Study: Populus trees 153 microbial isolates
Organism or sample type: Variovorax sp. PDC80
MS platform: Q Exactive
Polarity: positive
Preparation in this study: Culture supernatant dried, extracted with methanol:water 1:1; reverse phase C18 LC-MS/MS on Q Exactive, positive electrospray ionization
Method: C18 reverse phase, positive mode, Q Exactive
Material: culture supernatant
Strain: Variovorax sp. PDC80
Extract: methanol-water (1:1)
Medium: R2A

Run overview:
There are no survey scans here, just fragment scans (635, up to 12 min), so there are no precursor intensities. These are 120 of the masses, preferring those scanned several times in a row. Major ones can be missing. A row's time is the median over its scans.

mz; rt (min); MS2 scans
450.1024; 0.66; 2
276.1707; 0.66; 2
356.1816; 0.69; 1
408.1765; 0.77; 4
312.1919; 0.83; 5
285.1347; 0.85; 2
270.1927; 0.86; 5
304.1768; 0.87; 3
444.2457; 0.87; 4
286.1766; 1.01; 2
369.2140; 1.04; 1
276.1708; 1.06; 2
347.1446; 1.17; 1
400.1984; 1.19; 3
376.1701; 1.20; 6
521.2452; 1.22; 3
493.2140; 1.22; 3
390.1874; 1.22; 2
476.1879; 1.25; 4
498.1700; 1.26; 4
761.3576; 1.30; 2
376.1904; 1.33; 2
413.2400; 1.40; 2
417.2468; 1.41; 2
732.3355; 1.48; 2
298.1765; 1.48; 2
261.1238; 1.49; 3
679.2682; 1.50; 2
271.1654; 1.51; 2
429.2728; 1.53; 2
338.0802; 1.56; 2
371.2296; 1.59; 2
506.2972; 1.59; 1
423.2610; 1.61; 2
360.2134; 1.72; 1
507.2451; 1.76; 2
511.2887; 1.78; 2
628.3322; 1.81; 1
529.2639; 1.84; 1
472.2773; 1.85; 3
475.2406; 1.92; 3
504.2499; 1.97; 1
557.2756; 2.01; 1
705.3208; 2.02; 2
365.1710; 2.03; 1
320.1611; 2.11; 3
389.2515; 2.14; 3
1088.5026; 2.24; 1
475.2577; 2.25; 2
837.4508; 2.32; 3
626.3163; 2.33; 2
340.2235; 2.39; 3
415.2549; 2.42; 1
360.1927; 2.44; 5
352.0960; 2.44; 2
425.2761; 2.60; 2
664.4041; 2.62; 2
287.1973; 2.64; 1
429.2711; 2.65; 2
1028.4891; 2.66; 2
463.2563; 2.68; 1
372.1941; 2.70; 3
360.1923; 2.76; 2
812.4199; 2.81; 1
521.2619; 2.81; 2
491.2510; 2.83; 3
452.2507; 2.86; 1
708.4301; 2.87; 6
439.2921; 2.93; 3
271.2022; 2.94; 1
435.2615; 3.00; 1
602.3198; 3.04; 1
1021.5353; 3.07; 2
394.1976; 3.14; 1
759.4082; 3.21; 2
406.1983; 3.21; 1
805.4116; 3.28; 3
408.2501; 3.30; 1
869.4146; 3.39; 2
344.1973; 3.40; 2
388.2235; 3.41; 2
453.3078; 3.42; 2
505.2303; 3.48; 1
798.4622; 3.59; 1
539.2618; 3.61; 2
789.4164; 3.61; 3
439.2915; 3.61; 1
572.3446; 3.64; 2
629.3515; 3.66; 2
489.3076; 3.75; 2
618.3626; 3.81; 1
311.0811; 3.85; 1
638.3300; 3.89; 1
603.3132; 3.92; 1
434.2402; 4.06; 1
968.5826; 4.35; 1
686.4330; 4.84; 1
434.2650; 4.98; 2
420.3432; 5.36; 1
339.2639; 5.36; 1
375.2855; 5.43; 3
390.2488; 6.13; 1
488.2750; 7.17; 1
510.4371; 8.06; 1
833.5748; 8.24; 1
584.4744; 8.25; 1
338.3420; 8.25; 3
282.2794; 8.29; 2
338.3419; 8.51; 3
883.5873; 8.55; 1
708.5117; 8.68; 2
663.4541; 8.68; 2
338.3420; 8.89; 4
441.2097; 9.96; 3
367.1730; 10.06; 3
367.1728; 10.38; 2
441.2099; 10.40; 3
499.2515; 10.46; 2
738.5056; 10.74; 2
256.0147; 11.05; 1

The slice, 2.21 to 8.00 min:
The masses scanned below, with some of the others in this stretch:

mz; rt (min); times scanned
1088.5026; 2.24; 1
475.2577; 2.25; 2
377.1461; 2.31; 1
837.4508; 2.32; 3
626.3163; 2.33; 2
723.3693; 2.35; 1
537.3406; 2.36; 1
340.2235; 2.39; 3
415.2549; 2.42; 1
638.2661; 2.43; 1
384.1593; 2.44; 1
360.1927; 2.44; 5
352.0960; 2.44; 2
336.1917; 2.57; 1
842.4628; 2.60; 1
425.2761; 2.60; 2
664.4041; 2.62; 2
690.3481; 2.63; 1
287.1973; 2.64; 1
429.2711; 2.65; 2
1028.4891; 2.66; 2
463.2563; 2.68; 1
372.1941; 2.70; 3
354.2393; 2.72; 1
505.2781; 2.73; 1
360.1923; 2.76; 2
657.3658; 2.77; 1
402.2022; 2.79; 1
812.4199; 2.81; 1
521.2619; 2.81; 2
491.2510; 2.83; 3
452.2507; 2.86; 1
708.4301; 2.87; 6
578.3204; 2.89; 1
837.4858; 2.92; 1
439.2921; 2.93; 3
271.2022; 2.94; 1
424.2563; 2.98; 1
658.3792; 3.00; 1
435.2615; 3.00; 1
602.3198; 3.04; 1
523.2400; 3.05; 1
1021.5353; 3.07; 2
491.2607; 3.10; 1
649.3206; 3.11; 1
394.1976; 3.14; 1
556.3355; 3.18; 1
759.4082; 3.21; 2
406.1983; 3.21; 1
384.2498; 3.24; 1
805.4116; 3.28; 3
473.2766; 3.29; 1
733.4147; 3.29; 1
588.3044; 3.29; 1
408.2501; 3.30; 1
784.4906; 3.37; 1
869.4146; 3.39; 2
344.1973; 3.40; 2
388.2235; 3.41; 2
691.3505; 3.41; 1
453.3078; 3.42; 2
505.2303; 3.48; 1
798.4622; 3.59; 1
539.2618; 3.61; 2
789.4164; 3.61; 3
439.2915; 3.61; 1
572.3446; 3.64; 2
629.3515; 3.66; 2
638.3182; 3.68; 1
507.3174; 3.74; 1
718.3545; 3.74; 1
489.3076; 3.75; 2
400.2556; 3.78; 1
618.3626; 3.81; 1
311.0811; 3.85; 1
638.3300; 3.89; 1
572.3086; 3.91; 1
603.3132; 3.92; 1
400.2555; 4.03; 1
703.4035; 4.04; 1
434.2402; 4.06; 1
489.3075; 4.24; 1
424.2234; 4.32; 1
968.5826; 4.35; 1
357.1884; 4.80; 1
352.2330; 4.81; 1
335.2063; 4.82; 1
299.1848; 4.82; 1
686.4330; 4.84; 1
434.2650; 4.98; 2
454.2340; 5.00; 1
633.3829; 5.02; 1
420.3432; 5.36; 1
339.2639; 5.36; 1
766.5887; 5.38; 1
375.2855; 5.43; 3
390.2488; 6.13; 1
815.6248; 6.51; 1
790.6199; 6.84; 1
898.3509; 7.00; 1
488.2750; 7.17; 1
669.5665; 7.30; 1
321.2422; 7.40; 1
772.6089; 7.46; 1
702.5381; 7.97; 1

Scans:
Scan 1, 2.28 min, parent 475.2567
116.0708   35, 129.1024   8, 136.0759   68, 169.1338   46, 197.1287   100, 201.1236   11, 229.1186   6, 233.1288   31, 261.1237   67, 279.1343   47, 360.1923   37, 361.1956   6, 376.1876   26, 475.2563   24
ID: Likely formula C24H34N4O6 ([M+H]+, ion C24H35N4O6+). Likely class: Polypeptides.
Ranked candidates for C24H34N4O6 [M+H]+:
- 0.23 CC(C)C(N)C(=O)N1CCCC1C(=O)NC(Cc1ccc(O)cc1)C(=O)N1CCCC1C(=O)O (in silico)
- 0.77 none of these
Fragment ions:
- m/z 475.2563 C24H35N4O6+ (precursor)
- m/z 376.1876 C19H26N3O5+ (C5H9NO lost)
- m/z 360.1923 C19H26N3O4+ (C5H9NO2 lost)
- m/z 279.1343 C14H19N2O4+ (C10H16N2O2 lost)
- m/z 261.1237 C14H17N2O3+
- m/z 233.1288 C13H17N2O2+
- m/z 229.1186 C10H17N2O4+
- m/z 201.1236 C9H17N2O3+
- m/z 197.1287 C10H17N2O2+
- m/z 169.1338 C9H17N2O+
- m/z 136.0759 C8H10NO+
- m/z 116.0708 C5H10NO2+

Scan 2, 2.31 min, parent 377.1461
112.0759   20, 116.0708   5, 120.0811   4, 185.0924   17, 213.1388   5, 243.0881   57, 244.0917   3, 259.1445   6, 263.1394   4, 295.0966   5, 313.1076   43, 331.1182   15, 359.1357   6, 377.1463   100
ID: Riboflavin, Cc1cc2nc3c(=O)[nH]c(=O)nc-3n(CC(O)C(O)C(O)CO)c2cc1C or a close isomer (C17H20N4O6, [M+H]+). Likely class: Pteridines and derivatives.
Fragment ions:
- m/z 377.1463 C17H21N4O6+ (precursor)
- m/z 359.1357 C17H19N4O5+ (H2O lost)
- m/z 263.1394 C14H19N2O3+ (C3H2N2O3 lost)
- m/z 259.1445 C15H19N2O2+ (C2H2N2O4 lost)
- m/z 243.0881 C12H11N4O2+ (C5H10O4 lost)
- m/z 213.1388 C14H17N2+ (C3H4N2O6 lost)
- m/z 185.0924 C8H13N2O3+ (C9H8N2O3 lost)
- m/z 116.0708 C5H10NO2+
- m/z 112.0759 C6H10NO+

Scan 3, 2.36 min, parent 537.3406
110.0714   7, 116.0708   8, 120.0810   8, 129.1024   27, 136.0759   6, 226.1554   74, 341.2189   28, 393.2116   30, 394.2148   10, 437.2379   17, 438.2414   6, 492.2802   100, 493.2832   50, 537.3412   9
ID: Low-mass fragments fit 136.0759 C8H10NO+, 116.0708 C5H10NO2+, 110.0714 C5H8N3+. No formula scored well. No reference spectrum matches.

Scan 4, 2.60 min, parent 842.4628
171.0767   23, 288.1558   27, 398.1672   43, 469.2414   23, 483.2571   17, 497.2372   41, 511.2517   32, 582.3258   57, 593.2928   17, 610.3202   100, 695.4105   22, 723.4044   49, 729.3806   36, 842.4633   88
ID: Low-mass fragments fit 171.0767 C7H11N2O3+. No formula scored well. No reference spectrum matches.

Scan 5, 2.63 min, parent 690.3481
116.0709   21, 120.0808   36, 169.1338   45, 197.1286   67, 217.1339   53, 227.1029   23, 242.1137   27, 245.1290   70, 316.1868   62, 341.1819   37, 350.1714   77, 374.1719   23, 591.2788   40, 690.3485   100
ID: Low-mass fragments fit 169.1338 C9H17N2O+, 116.0709 C5H10NO2+. No formula scored well. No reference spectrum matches.

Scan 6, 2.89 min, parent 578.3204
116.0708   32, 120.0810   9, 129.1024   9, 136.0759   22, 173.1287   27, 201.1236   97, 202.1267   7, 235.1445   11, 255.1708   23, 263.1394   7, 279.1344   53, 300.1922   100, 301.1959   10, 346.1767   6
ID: Likely formula C28H43N5O8 ([M+H]+, ion C28H44N5O8+). Likely class: Carboxylic acids and derivatives.
Ranked candidates for C28H43N5O8 [M+H]+:
- 0.10 CC(C)CC(NC(=O)C(N)CO)C(=O)NC(C(=O)NC(Cc1ccc(O)cc1)C(=O)N1CCCC1C(=O)O)C(C)C (in silico)
- 0.90 none of these
Fragment ions:
- m/z 346.1767 C18H24N3O4+
- m/z 300.1922 C14H26N3O4+
- m/z 279.1344 C14H19N2O4+
- m/z 263.1394 C14H19N2O3+
- m/z 255.1708 C13H23N2O3+
- m/z 235.1445 C13H19N2O2+
- m/z 201.1236 C9H17N2O3+
- m/z 173.1287 C8H17N2O2+
- m/z 136.0759 C8H10NO+
- m/z 116.0708 C5H10NO2+

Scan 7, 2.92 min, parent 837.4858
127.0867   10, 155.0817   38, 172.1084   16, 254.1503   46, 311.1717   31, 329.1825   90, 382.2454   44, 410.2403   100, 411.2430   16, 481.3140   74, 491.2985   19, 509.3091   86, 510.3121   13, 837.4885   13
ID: Likely formula C38H64N10O11 ([M+H]+, ion C38H65N10O11+). Likely class: Polypeptides.
Ranked candidates for C38H64N10O11 [M+H]+:
- 0.46 CC(C)C(N)C(=O)N1CCCC1C(=O)NCC(=O)NC(C(=O)NCC(=O)NC(C(=O)N1CCCC1C(=O)NCC(=O)NC(C(=O)NCC(=O)O)C(C)C)C(C)C)C(C)C
- 0.54 none of these
Fragment ions:
- m/z 837.4885 C38H65N10O11+ (precursor)
- m/z 311.1717 C14H23N4O4+
- m/z 254.1503 C12H20N3O3+
- m/z 172.1084 C7H14N3O2+
- m/z 155.0817 C7H11N2O2+
- m/z 127.0867 C6H11N2O+

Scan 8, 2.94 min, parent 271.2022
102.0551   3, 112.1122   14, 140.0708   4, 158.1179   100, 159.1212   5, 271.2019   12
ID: Likely formula C14H26N2O3 ([M+H]+, ion C14H27N2O3+). Likely class: Carboxylic acids and derivatives.
Ranked candidates for C14H26N2O3 [M+H]+:
- 0.45 CC(C)CC(NC(C)C(=O)NC1CCCC1)C(=O)O
- 0.19 CC(C)CC(NC(C)C(=O)N1CCCCC1)C(=O)O
- 0.36 none of these
Fragment ions:
- m/z 271.2019 C14H27N2O3+ (precursor)
- m/z 158.1179 C8H16NO2+ (C6H11NO lost)
- m/z 140.0708 C7H10NO2+ (C7H17NO lost)
- m/z 112.1122 C7H14N+ (C7H13NO3 lost)

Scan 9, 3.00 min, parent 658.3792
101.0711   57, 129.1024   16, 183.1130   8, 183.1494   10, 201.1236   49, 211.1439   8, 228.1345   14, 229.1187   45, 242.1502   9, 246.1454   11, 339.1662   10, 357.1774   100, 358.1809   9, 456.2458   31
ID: Likely formula C29H51N7O10 ([M+H]+, ion C29H52N7O10+). Likely class: Carboxylic acids and derivatives.
Fragment ions:
- m/z 456.2458 C20H34N5O7+
- m/z 357.1774 C15H25N4O6+
- m/z 246.1454 C10H20N3O4+
- m/z 242.1502 C11H20N3O3+
- m/z 229.1187 C10H17N2O4+
- m/z 228.1345 C10H18N3O3+
- m/z 211.1439 C11H19N2O2+
- m/z 201.1236 C9H17N2O3+
- m/z 183.1494 C10H19N2O+
- m/z 183.1130 C9H15N2O2+
- m/z 101.0711 C4H9N2O+

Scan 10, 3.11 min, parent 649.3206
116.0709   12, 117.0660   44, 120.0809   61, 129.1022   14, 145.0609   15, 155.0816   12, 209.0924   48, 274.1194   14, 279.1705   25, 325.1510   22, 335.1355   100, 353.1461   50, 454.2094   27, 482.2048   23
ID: Low-mass fragments fit 155.0816 C7H11N2O2+, 145.0609 C5H9N2O3+, 117.0660 C4H9N2O2+, 116.0709 C5H10NO2+. No formula scored well. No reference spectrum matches.

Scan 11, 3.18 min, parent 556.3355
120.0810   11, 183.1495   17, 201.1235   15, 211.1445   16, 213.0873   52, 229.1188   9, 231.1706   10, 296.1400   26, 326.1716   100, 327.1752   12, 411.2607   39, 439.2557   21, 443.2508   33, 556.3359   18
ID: Likely formula C26H45N5O8 ([M+H]+, ion C26H46N5O8+). Likely class: Polypeptides.
Fragment ions:
- m/z 556.3359 C26H46N5O8+ (precursor)
- m/z 443.2508 C20H35N4O7+ (C6H11NO lost)
- m/z 439.2557 C21H35N4O6+ (C5H11NO2 lost)
- m/z 411.2607 C20H35N4O5+ (C6H11NO3 lost)
- m/z 326.1716 C15H24N3O5+
- m/z 296.1400 C17H18N3O2+
- m/z 231.1706 C11H23N2O3+
- m/z 229.1188 C10H17N2O4+
- m/z 213.0873 C9H13N2O4+
- m/z 211.1445 C11H19N2O2+
- m/z 201.1235 C9H17N2O3+
- m/z 183.1495 C10H19N2O+

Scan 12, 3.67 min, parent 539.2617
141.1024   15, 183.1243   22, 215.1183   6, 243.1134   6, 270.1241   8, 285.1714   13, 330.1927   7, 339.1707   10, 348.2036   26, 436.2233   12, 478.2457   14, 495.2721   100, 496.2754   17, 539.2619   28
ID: Likely formula C27H34N6O6 ([M+H]+, ion C27H35N6O6+). Likely class: Carboxylic acids and derivatives.
Fragment ions:
- m/z 539.2619 C27H35N6O6+ (precursor)
- m/z 495.2721 C26H35N6O4+ (CO2 lost)
- m/z 478.2457 C26H32N5O4+ (CH3NO2 lost)
- m/z 436.2233 C25H30N3O4+ (C2H5N3O2 lost)
- m/z 348.2036 C17H26N5O3+ (C10H9NO3 lost)
- m/z 339.1707 C20H23N2O3+
- m/z 285.1714 C16H21N4O+
- m/z 270.1241 C15H16N3O2+
- m/z 243.1134 C14H15N2O2+
- m/z 215.1183 C13H15N2O+
- m/z 183.1243 C8H15N4O+
- m/z 141.1024 C7H13N2O+

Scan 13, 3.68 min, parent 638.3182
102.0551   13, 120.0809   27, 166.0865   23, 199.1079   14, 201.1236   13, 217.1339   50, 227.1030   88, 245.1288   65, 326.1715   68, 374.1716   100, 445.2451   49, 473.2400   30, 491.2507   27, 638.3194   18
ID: Likely formula C33H43N5O8 ([M+H]+, ion C33H44N5O8+).
Ranked candidates for C33H43N5O8 [M+H]+:
- 0.22 CC(C)C(NC(=O)C(CCC(=O)O)NC(=O)C1CCCN1C(=O)C(N)Cc1ccccc1)C(=O)NC(Cc1ccccc1)C(=O)O (in silico)
- 0.78 none of these
Fragment ions:
- m/z 638.3194 C33H44N5O8+ (precursor)
- m/z 491.2507 C24H35N4O7+ (C9H9NO lost)
- m/z 473.2400 C24H33N4O6+ (C9H11NO2 lost)
- m/z 445.2451 C23H33N4O5+ (C10H11NO3 lost)
- m/z 374.1716 C19H24N3O5+
- m/z 326.1715 C15H24N3O5+
- m/z 245.1288 C14H17N2O2+
- m/z 227.1030 C10H15N2O4+
- m/z 217.1339 C13H17N2O+
- m/z 201.1236 C9H17N2O3+
- m/z 199.1079 C9H15N2O3+
- m/z 166.0865 C9H12NO2+
- m/z 102.0551 C4H8NO2+

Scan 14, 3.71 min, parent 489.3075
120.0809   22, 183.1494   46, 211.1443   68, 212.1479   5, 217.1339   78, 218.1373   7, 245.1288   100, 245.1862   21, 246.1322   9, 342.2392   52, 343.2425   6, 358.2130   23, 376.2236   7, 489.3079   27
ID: Likely formula C26H40N4O5 ([M+H]+, ion C26H41N4O5+). Likely class: Polypeptides.
Fragment ions:
- m/z 489.3079 C26H41N4O5+ (precursor)
- m/z 376.2236 C20H30N3O4+ (C6H11NO lost)
- m/z 358.2130 C20H28N3O3+ (C6H13NO2 lost)
- m/z 342.2392 C17H32N3O4+ (C9H9NO lost)
- m/z 245.1862 C12H25N2O3+
- m/z 245.1288 C14H17N2O2+
- m/z 217.1339 C13H17N2O+
- m/z 211.1443 C11H19N2O2+
- m/z 183.1494 C10H19N2O+

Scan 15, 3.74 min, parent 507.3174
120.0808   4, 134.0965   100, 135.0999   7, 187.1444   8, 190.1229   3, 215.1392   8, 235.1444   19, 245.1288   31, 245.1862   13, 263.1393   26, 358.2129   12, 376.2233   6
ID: Likely formula C26H42N4O6 ([M+H]+, ion C26H43N4O6+).
Fragment ions:
- m/z 376.2233 C20H30N3O4+ (C6H13NO2 lost)
- m/z 358.2129 C20H28N3O3+ (C6H15NO3 lost)
- m/z 263.1393 C14H19N2O3+
- m/z 245.1862 C12H25N2O3+
- m/z 245.1288 C14H17N2O2+
- m/z 235.1444 C13H19N2O2+
- m/z 215.1392 C10H19N2O3+
- m/z 187.1444 C9H19N2O2+
- m/z 134.0965 C9H12N+

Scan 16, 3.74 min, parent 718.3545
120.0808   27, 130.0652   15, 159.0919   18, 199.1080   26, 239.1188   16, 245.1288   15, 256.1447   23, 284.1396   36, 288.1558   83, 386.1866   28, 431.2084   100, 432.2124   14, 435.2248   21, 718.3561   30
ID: Low-mass fragments fit 159.0919 C10H11N2+, 130.0652 C9H8N+. Candidate ion formulas, none certain: C36H52N3O12+ 0.15. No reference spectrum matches.

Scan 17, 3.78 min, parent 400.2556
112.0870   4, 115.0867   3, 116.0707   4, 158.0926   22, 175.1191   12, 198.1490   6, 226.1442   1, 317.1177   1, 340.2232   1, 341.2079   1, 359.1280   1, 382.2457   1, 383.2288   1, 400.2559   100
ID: Likely formula C18H33N5O5 ([M+H]+, ion C18H34N5O5+). Likely class: Carboxylic acids and derivatives.
Fragment ions:
- m/z 400.2559 C18H34N5O5+ (precursor)
- m/z 383.2288 C18H31N4O5+ (NH3 lost)
- m/z 382.2457 C18H32N5O4+ (H2O lost)
- m/z 341.2079 C17H29N2O5+ (CH5N3 lost)
- m/z 340.2232 C17H30N3O4+ (CH4N2O lost)
- m/z 226.1442 C12H20NO3+ (C6H14N4O2 lost)
- m/z 198.1490 C11H20NO2+
- m/z 175.1191 C6H15N4O2+
- m/z 158.0926 C6H12N3O2+
- m/z 116.0707 C5H10NO2+
- m/z 115.0867 C5H11N2O+
- m/z 112.0870 C5H10N3+

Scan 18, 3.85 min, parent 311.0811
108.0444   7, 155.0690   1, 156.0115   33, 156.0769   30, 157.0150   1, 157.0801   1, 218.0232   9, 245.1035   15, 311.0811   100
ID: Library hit: Sulfadimethoxine; C12H14N4O4S; [M+H]+; COc1cc(NS(=O)(=O)c2ccc(N)cc2)nc(OC)n1. Class: Benzenoids > Benzene and substituted derivatives.
Fragment ions:
- m/z 311.0811 C12H15N4O4S+ (precursor)
- m/z 245.1035 C12H13N4O2+ (H2O2S lost)
- m/z 218.0232 C6H8N3O4S+ (C6H7N lost)
- m/z 156.0769 C6H10N3O2+ (C6H5NO2S lost)
- m/z 156.0115 C6H6NO2S+ (C6H9N3O2 lost)
- m/z 108.0444 C6H6NO+

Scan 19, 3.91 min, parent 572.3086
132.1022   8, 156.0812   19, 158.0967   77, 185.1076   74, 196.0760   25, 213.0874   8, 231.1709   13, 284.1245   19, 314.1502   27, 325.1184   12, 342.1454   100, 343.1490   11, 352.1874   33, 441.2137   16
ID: Likely formula C29H41N5O7 ([M+H]+, ion C29H42N5O7+).
Fragment ions:
- m/z 441.2137 C23H29N4O5+ (C6H13NO2 lost)
- m/z 352.1874 C17H26N3O5+
- m/z 342.1454 C18H20N3O4+
- m/z 325.1184 C18H17N2O4+
- m/z 314.1502 C17H20N3O3+
- m/z 284.1245 C12H18N3O5+
- m/z 231.1709 C11H23N2O3+
- m/z 213.0874 C9H13N2O4+
- m/z 196.0760 C13H10NO+
- m/z 185.1076 C12H13N2+
- m/z 158.0967 C11H12N+
- m/z 156.0812 C11H10N+
- m/z 132.1022 C6H14NO2+

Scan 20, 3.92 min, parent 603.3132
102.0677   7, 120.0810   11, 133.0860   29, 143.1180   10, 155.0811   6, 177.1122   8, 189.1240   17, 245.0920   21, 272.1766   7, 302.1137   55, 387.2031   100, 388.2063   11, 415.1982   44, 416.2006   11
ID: Likely formula C29H42N6O8 ([M+H]+, ion C29H43N6O8+). Likely class: Polypeptides.
Fragment ions:
- m/z 415.1982 C21H27N4O5+ (C8H16N2O3 lost)
- m/z 302.1137 C15H16N3O4+
- m/z 272.1766 C16H22N3O+
- m/z 245.0920 C13H13N2O3+
- m/z 189.1240 C8H17N2O3+
- m/z 155.0811 C7H11N2O2+
- m/z 143.1180 C7H15N2O+

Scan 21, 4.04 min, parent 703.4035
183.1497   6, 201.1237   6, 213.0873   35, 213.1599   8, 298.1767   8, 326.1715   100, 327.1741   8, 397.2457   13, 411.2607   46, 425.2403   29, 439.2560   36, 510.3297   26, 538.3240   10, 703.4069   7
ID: Likely formula C35H54N6O9 ([M+H]+, ion C35H55N6O9+).
Fragment ions:
- m/z 703.4069 C35H55N6O9+ (precursor)
- m/z 538.3240 C26H44N5O7+ (C9H11NO2 lost)
- m/z 510.3297 C25H44N5O6+ (C10H11NO3 lost)
- m/z 439.2560 C21H35N4O6+
- m/z 425.2403 C20H33N4O6+
- m/z 397.2457 C19H33N4O5+
- m/z 326.1715 C15H24N3O5+
- m/z 298.1767 C14H24N3O4+
- m/z 213.1599 C11H21N2O2+
- m/z 213.0873 C9H13N2O4+
- m/z 201.1237 C9H17N2O3+
- m/z 183.1497 C10H19N2O+

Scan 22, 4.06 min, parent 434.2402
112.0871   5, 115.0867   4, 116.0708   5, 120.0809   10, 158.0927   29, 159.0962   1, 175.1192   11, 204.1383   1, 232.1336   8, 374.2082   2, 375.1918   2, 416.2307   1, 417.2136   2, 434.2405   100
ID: Likely formula C21H31N5O5 ([M+H]+, ion C21H32N5O5+). Likely class: Carboxylic acids and derivatives.
Fragment ions:
- m/z 434.2405 C21H32N5O5+ (precursor)
- m/z 417.2136 C21H29N4O5+ (NH3 lost)
- m/z 375.1918 C20H27N2O5+ (CH5N3 lost)
- m/z 374.2082 C20H28N3O4+ (CH4N2O lost)
- m/z 232.1336 C14H18NO2+
- m/z 204.1383 C13H18NO+
- m/z 175.1192 C6H15N4O2+
- m/z 158.0927 C6H12N3O2+
- m/z 116.0708 C5H10NO2+
- m/z 115.0867 C5H11N2O+
- m/z 112.0871 C5H10N3+

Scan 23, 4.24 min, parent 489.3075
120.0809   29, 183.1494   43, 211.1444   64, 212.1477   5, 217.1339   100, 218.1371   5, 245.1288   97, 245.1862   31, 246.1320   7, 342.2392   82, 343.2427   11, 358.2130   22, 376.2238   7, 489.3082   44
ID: Likely formula C26H40N4O5 ([M+H]+, ion C26H41N4O5+). Likely class: Polypeptides.
Fragment ions:
- m/z 489.3082 C26H41N4O5+ (precursor)
- m/z 376.2238 C20H30N3O4+ (C6H11NO lost)
- m/z 358.2130 C20H28N3O3+ (C6H13NO2 lost)
- m/z 342.2392 C17H32N3O4+ (C9H9NO lost)
- m/z 245.1862 C12H25N2O3+
- m/z 245.1288 C14H17N2O2+
- m/z 217.1339 C13H17N2O+
- m/z 211.1444 C11H19N2O2+
- m/z 183.1494 C10H19N2O+

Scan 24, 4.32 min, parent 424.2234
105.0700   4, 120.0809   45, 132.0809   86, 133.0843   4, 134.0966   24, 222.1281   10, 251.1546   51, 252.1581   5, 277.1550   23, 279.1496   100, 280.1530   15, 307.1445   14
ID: Likely formula C24H29N3O4 ([M+H]+, ion C24H30N3O4+). Likely class: Carboxylic acids and derivatives.
Fragment ions:
- m/z 307.1445 C19H19N2O2+ (C5H11NO2 lost)
- m/z 279.1496 C18H19N2O+ (C6H11NO3 lost)
- m/z 277.1550 C15H21N2O3+ (C9H9NO lost)
- m/z 251.1546 C17H19N2+ (C7H11NO4 lost)
- m/z 222.1281 C16H16N+
- m/z 134.0966 C9H12N+
- m/z 132.0809 C9H10N+

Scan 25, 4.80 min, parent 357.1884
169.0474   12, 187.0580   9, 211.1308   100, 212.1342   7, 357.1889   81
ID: Likely formula C16H30O7 ([M+Na]+, ion C16H30NaO7+). Likely class: Fatty Acyls.
Fragment ions:
- m/z 357.1889 C16H30NaO7+ (precursor)
- m/z 211.1308 C10H20NaO3+ (C6H10O4 lost)
- m/z 187.0580 C6H12NaO5+ (C10H18O2 lost)
- m/z 169.0474 C6H10NaO4+ (C10H20O3 lost)

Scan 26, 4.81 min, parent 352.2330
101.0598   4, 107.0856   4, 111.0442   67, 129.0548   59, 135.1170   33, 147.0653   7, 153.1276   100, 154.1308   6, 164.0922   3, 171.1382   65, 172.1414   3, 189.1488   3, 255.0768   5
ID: Appears at about the same time as scan 25, and together they fit one molecule, C16H30O7, as [M+Na]+ there and [M+NH4]+ here. That would make the ion C16H34NO7+.
Ranked candidates for C16H30O7 [M+NH4]+:
- 0.12 3-O-rhamnopyranosyl-3-hydroxydecanoic acid, CCCCCCCC(CC(=O)O)OC1OC(C)C(O)C(O)C1O
- 0.88 none of these
Fragment ions:
- m/z 171.1382 C10H19O2+ (C6H15NO5 lost)
- m/z 153.1276 C10H17O+
- m/z 147.0653 C6H11O4+
- m/z 135.1170 C10H15+
- m/z 129.0548 C6H9O3+
- m/z 111.0442 C6H7O2+

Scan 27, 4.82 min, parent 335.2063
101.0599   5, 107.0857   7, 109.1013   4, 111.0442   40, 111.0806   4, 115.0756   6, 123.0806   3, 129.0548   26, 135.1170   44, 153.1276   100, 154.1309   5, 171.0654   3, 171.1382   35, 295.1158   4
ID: Elutes with scan 25, and together they fit one molecule, C16H30O7, as [M+Na]+ there and [M+H]+ here. That would make the ion C16H31O7+.
Fragment ions:
- m/z 171.1382 C10H19O2+ (C6H12O5 lost)
- m/z 153.1276 C10H17O+ (C6H14O6 lost)
- m/z 135.1170 C10H15+
- m/z 129.0548 C6H9O3+
- m/z 115.0756 C6H11O2+
- m/z 111.0442 C6H7O2+
- m/z 107.0857 C8H11+
- m/z 101.0599 C5H9O2+

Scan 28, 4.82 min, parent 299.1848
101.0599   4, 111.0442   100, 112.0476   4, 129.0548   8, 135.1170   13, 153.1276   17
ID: The ion is C16H27O5+.
Fragment ions:
- m/z 153.1276 C10H17O+ (C6H10O4 lost)
- m/z 135.1170 C10H15+ (C6H12O5 lost)
- m/z 129.0548 C6H9O3+ (C10H18O2 lost)
- m/z 111.0442 C6H7O2+ (C10H20O3 lost)
- m/z 101.0599 C5H9O2+ (C11H18O3 lost)

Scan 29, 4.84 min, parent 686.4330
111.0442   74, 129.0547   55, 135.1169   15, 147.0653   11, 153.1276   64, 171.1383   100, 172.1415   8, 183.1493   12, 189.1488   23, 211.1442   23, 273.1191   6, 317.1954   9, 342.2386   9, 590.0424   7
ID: Tentative composition C32H64NO14+.
Ranked candidates for C32H60O14 [M+NH4]+:
- 0.12 CCCCCCCC(=O)OCCOCCOCCOCCOCCOCCOCCOCCOCCOC(=O)CCCCC(=O)O
- 0.04 CCCCC(CC)C(=O)OCCOCCOCCOCCOCCOCCOCCOCCOCCOC(=O)CCCCC(=O)O
- 0.84 none of these
Fragment ions:
- m/z 317.1954 C16H29O6+
- m/z 273.1191 C9H21O9+
- m/z 189.1488 C10H21O3+
- m/z 171.1383 C10H19O2+
- m/z 153.1276 C10H17O+
- m/z 147.0653 C6H11O4+
- m/z 135.1169 C10H15+
- m/z 129.0547 C6H9O3+
- m/z 111.0442 C6H7O2+

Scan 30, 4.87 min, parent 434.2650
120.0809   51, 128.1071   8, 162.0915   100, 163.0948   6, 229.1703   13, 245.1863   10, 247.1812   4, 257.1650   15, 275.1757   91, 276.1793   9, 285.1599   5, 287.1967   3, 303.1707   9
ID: Likely formula C23H35N3O5 ([M+H]+, ion C23H36N3O5+).
Fragment ions:
- m/z 303.1707 C17H23N2O3+ (C6H13NO2 lost)
- m/z 285.1599 C17H21N2O2+ (C6H15NO3 lost)
- m/z 275.1757 C16H23N2O2+ (C7H13NO3 lost)
- m/z 257.1650 C16H21N2O+ (C7H15NO4 lost)
- m/z 245.1863 C12H25N2O3+ (C11H11NO2 lost)
- m/z 229.1703 C15H21N2+
- m/z 162.0915 C10H12NO+
- m/z 128.1071 C7H14NO+

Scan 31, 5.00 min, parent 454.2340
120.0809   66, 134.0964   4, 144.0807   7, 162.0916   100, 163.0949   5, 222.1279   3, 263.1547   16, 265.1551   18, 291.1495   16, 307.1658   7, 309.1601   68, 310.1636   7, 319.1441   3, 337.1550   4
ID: Likely formula C25H31N3O5 ([M+H]+, ion C25H32N3O5+). Likely class: Carboxylic acids and derivatives.
Ranked candidates for C25H31N3O5 [M+H]+:
- 0.13 CC(C)C(NC(=O)C(Cc1ccccc1)NC(=O)C(Cc1ccccc1)NCC=O)C(=O)O (in silico)
- 0.04 CC(=O)NC(Cc1ccccc1)C(=O)NC(Cc1ccccc1)C(=O)NC(C(=O)O)C(C)C (in silico)
- 0.83 none of these
Fragment ions:
- m/z 337.1550 C20H21N2O3+ (C5H11NO2 lost)
- m/z 309.1601 C19H21N2O2+ (C6H11NO3 lost)
- m/z 307.1658 C16H23N2O4+ (C9H9NO lost)
- m/z 291.1495 C19H19N2O+ (C6H13NO4 lost)
- m/z 265.1551 C14H21N2O3+ (C11H11NO2 lost)
- m/z 263.1547 C18H19N2+ (C7H13NO5 lost)
- m/z 162.0916 C10H12NO+
- m/z 144.0807 C10H10N+
- m/z 134.0964 C9H12N+

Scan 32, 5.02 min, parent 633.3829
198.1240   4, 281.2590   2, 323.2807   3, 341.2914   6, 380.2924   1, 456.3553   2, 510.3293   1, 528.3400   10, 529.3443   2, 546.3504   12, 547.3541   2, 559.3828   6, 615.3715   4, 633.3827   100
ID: Precursor loses H2O to 615.3715, C2H2O3 to 559.3828. No formula scored well. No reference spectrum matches.

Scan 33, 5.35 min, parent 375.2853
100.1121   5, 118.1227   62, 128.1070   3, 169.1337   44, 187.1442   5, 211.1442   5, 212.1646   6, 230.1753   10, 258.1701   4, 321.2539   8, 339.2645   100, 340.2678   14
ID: Likely formula C19H38N2O5 ([M+H]+, ion C19H39N2O5+). Likely class: Carboxylic acids and derivatives.
Ranked candidates for C19H38N2O5 [M+H]+:
- 0.44 CCCCCCCC(O)CC(=O)NC(CO)C(=O)NC(CO)CC(C)C
- 0.56 none of these
Fragment ions:
- m/z 339.2645 C19H35N2O3+ (2 H2O lost)
- m/z 321.2539 C19H33N2O2+ (3 H2O lost)
- m/z 230.1753 C12H24NO3+ (C7H15NO2 lost)
- m/z 212.1646 C12H22NO2+ (C7H17NO3 lost)
- m/z 187.1442 C9H19N2O2+ (C10H20O3 lost)
- m/z 169.1337 C9H17N2O+
- m/z 118.1227 C6H16NO+
- m/z 100.1121 C6H14N+

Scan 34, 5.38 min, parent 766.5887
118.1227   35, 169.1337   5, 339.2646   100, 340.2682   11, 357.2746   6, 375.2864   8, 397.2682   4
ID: Comes out with scan 33, and together they fit one molecule, C19H38N2O5, as [M+H]+ there and [2M+NH4]+ here. That would make the ion C38H80N5O10+.
Fragment ions:
- m/z 375.2864 C19H39N2O5+
- m/z 357.2746 C19H37N2O4+
- m/z 339.2646 C19H35N2O3+
- m/z 169.1337 C9H17N2O+
- m/z 118.1227 C6H16NO+

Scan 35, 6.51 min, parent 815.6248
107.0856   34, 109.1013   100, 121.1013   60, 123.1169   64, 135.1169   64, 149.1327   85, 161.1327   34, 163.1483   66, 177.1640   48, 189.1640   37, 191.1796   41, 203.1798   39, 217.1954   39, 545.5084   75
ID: Likely formula C46H86O11 ([M+H]+, ion C46H87O11+).
Fragment ions:
- m/z 217.1954 C16H25+
- m/z 203.1798 C15H23+
- m/z 191.1796 C14H23+
- m/z 189.1640 C14H21+
- m/z 177.1640 C13H21+
- m/z 163.1483 C12H19+
- m/z 161.1327 C12H17+
- m/z 149.1327 C11H17+
- m/z 135.1169 C10H15+
- m/z 123.1169 C9H15+
- m/z 121.1013 C9H13+
- m/z 109.1013 C8H13+
- m/z 107.0856 C8H11+

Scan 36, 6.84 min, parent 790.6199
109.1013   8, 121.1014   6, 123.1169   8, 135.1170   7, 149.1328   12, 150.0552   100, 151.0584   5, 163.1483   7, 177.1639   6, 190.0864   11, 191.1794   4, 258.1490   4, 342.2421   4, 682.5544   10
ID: Low-mass fragments fit 163.1483 C12H19+, 149.1328 C11H17+, 135.1170 C10H15+, 123.1169 C9H15+, 121.1014 C9H13+, 109.1013 C8H13+. No formula scored well. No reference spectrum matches.

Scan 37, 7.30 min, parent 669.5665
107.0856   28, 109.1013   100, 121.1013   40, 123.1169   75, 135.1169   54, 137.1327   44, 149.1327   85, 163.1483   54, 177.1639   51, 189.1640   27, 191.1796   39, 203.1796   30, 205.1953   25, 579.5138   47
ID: Tentative composition C40H77O7+.
Fragment ions:
- m/z 579.5138 C40H67O2+
- m/z 205.1953 C15H25+
- m/z 203.1796 C15H23+
- m/z 191.1796 C14H23+
- m/z 189.1640 C14H21+
- m/z 177.1639 C13H21+
- m/z 163.1483 C12H19+
- m/z 149.1327 C11H17+
- m/z 137.1327 C10H17+
- m/z 135.1169 C10H15+
- m/z 123.1169 C9H15+
- m/z 121.1013 C9H13+
- m/z 109.1013 C8H13+
- m/z 107.0856 C8H11+

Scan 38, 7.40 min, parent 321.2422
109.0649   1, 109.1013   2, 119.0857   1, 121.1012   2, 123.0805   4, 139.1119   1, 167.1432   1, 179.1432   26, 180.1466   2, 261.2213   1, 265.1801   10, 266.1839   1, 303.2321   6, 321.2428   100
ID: The ion is C20H33O3+.
Fragment ions:
- m/z 321.2428 C20H33O3+ (precursor)
- m/z 303.2321 C20H31O2+ (H2O lost)
- m/z 265.1801 C16H25O3+ (C4H8 lost)
- m/z 179.1432 C12H19O+ (C8H14O2 lost)
- m/z 167.1432 C11H19O+ (C9H14O2 lost)
- m/z 123.0805 C8H11O+ (C12H22O2 lost)
- m/z 121.1012 C9H13+
- m/z 109.1013 C8H13+

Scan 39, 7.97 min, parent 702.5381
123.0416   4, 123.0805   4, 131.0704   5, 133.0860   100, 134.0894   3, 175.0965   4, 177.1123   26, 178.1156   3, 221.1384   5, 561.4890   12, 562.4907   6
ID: Likely formula C35H72O12 ([M+NH4]+, ion C35H76NO12+). Likely class: Organooxygen compounds.
Ranked candidates for C35H72O12 [M+NH4]+:
- 0.26 CCCCCCCCCCCCCOCCOCCOCCOCCOCCOCCOCCOCCOCCOCCOCCO
- 0.11 CC(C)CCCCCCCCCCOCCOCCOCCOCCOCCOCCOCCOCCOCCOCCOCCO
- 0.63 none of these
Fragment ions:
- m/z 221.1384 C10H21O5+
- m/z 177.1123 C8H17O4+
- m/z 133.0860 C6H13O3+
- m/z 131.0704 C6H11O3+

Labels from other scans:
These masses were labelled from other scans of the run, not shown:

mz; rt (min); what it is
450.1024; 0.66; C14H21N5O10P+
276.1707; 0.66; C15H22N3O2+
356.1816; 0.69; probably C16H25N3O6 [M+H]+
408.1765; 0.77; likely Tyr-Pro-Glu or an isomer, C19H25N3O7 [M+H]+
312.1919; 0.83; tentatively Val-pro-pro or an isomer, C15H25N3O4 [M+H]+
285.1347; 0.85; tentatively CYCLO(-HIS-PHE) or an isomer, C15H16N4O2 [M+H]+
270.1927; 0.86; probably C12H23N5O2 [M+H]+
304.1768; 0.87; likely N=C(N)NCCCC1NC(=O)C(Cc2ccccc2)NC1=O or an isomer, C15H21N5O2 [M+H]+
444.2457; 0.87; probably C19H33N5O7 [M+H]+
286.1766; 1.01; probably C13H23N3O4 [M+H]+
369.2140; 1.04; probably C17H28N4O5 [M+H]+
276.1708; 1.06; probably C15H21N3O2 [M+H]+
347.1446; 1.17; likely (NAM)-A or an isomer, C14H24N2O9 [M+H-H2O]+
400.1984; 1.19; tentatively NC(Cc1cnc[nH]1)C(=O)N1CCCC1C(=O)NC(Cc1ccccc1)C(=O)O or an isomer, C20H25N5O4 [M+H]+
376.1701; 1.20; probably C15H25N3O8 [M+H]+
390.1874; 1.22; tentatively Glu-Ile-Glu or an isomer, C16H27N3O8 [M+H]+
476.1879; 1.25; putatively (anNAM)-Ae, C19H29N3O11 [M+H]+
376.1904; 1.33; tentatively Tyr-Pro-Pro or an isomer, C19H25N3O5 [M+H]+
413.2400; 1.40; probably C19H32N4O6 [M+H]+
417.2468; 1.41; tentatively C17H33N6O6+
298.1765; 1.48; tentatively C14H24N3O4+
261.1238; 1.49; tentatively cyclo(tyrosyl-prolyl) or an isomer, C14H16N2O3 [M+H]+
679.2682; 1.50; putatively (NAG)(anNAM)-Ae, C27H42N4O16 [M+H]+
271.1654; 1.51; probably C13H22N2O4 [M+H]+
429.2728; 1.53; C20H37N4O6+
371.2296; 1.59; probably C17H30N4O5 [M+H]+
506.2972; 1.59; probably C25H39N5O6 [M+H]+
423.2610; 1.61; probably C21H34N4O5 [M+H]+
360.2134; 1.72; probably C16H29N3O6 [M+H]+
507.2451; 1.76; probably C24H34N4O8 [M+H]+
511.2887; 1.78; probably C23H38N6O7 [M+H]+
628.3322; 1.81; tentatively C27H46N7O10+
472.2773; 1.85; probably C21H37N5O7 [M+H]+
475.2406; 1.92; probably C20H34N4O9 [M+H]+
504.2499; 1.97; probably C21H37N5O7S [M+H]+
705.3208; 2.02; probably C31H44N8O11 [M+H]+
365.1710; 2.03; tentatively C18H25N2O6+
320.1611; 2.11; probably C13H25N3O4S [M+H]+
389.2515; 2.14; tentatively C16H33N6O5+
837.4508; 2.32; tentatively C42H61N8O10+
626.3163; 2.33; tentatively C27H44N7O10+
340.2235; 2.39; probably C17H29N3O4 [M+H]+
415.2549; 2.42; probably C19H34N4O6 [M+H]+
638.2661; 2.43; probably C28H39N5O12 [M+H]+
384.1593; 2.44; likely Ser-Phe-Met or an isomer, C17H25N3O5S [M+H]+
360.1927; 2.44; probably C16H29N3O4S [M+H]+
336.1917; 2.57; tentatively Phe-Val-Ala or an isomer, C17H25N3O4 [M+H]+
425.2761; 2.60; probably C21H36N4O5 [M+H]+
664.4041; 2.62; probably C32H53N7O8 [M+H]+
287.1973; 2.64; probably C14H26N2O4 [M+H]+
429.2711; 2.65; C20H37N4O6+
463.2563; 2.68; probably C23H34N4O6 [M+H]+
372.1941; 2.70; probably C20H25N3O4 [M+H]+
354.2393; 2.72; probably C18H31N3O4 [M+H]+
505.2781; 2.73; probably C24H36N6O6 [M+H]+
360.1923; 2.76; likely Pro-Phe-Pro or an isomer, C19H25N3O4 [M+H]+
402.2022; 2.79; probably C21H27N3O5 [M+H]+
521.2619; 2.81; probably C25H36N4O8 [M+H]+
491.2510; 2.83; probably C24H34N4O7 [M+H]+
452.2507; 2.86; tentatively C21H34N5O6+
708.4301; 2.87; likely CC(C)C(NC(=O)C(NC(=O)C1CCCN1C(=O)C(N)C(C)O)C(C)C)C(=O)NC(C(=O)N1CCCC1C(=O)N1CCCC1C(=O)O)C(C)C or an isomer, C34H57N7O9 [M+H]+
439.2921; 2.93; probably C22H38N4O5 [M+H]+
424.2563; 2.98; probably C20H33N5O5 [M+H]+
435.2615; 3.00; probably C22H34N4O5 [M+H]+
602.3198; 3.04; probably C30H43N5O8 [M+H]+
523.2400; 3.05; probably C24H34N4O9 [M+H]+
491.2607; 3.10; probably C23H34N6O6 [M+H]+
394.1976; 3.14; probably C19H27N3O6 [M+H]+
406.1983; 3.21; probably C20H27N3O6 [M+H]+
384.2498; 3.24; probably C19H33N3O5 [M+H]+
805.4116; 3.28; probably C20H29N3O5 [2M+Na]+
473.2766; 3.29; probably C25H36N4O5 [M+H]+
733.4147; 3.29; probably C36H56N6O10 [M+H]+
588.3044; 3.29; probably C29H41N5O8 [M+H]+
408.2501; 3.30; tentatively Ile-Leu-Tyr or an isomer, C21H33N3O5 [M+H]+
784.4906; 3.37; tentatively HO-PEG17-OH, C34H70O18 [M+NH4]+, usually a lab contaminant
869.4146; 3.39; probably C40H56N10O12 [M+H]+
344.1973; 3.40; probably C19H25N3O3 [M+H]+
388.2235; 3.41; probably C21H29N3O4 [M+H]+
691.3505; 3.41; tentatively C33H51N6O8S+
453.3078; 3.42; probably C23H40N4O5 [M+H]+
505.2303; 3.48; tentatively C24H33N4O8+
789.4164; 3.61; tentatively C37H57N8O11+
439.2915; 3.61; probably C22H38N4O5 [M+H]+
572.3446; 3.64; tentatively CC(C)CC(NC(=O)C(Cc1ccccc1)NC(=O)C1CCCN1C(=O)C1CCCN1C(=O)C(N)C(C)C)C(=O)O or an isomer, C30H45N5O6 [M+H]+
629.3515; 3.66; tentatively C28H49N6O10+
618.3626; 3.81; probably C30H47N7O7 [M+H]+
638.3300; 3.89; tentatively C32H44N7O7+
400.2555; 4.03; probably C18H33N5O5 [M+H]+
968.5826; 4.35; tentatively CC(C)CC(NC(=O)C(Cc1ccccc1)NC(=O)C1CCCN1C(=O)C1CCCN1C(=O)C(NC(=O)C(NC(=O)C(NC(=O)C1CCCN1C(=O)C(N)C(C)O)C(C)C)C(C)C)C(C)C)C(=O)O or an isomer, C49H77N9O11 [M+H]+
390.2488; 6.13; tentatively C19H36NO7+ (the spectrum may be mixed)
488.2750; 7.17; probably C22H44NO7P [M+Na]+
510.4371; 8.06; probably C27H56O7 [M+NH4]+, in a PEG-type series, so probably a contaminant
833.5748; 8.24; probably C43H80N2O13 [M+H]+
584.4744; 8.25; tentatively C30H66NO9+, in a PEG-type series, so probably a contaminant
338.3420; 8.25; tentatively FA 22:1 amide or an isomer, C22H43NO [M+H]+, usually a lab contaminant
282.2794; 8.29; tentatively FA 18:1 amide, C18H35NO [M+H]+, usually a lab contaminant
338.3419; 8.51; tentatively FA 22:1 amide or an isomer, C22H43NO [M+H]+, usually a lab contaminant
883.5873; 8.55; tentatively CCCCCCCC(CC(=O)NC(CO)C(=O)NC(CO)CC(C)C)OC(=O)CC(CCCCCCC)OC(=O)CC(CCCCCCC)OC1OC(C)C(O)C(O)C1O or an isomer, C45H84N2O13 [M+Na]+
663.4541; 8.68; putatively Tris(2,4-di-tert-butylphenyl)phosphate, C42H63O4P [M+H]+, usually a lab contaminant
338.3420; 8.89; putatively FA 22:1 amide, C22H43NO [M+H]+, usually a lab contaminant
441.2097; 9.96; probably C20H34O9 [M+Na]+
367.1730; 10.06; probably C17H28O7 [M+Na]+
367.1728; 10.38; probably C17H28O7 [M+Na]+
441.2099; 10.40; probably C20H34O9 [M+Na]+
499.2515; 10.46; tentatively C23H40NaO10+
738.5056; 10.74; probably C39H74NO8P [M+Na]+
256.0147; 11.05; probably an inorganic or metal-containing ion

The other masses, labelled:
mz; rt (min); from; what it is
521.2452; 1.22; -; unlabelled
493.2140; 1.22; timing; probably [M+NH4]+ of the molecule that gives 476.1879 (putatively (anNAM)-Ae)
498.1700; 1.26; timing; probably [M+Na]+ of the molecule that gives 476.1879 (putatively (anNAM)-Ae)
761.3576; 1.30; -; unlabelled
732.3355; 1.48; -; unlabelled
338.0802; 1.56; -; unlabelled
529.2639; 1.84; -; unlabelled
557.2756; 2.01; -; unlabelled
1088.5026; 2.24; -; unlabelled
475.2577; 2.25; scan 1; probably C24H34N4O6 [M+H]+
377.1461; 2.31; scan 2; Riboflavin or an isomer, C17H20N4O6 [M+H]+
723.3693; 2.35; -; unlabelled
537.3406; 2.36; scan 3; unlabelled
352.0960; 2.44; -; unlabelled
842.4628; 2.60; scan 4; unlabelled
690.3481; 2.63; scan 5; unlabelled
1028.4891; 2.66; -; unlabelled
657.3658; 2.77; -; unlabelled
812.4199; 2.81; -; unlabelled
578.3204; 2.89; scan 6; probably C28H43N5O8 [M+H]+
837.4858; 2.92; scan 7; probably C38H64N10O11 [M+H]+
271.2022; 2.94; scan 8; probably C14H26N2O3 [M+H]+
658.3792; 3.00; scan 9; probably C29H51N7O10 [M+H]+
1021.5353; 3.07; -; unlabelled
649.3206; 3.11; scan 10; unlabelled
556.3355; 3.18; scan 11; probably C26H45N5O8 [M+H]+
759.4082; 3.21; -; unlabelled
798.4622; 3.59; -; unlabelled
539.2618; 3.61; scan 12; probably C27H34N6O6 [M+H]+
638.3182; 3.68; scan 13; probably C33H43N5O8 [M+H]+
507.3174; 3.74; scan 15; probably C26H42N4O6 [M+H]+
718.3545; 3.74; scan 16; unlabelled
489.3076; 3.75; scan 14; probably C26H40N4O5 [M+H]+
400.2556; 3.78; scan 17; probably C18H33N5O5 [M+H]+
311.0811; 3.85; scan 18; putatively Sulfadimethoxine, C12H14N4O4S [M+H]+, often an added standard
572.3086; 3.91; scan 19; probably C29H41N5O7 [M+H]+
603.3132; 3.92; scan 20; probably C29H42N6O8 [M+H]+
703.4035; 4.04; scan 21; probably C35H54N6O9 [M+H]+
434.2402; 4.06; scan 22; probably C21H31N5O5 [M+H]+
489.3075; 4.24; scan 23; probably C26H40N4O5 [M+H]+
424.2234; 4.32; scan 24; probably C24H29N3O4 [M+H]+
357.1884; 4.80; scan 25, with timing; probably [M+Na]+ of the molecule that gives 335.2063 (C16H30O7)
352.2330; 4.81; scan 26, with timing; probably [M+NH4]+ of the molecule that gives 335.2063 (C16H30O7)
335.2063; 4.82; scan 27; probably C16H30O7 [M+H]+
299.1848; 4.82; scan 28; C16H27O5+
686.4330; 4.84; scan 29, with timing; probably [2M+NH4]+ of the molecule that gives 335.2063 (C16H30O7)
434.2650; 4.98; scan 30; probably C23H35N3O5 [M+H]+
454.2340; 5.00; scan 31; probably C25H31N3O5 [M+H]+
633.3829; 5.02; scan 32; unlabelled
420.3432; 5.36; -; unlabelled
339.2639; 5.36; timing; probably [M+H-2H2O]+ of the molecule that gives 375.2855 (C19H38N2O5)
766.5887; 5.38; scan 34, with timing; probably [2M+NH4]+ of the molecule that gives 375.2855 (C19H38N2O5)
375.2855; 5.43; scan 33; probably C19H38N2O5 [M+H]+
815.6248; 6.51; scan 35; probably C46H86O11 [M+H]+
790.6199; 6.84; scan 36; unlabelled
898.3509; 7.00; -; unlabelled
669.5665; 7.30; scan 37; tentatively C40H77O7+
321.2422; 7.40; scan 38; C20H33O3+
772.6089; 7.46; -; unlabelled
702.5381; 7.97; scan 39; probably C35H72O12 [M+NH4]+
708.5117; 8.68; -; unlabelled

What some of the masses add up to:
- At 1.25 min, 3 masses probably come from one molecule, putatively (anNAM)-Ae (C19H29N3O11): 476.1879 [M+H]+, 498.1700 [M+Na]+ and 493.2140 [M+NH4]+.
- At 4.82 min, 4 masses probably come from one molecule, C16H30O7: 335.2063 [M+H]+, 357.1884 [M+Na]+, 352.2330 [M+NH4]+ and 686.4330 [2M+NH4]+.
- At 5.43 min, 3 masses probably come from one molecule, C19H38N2O5: 375.2855 [M+H]+, 339.2639 [M+H-2H2O]+ and 766.5887 [2M+NH4]+.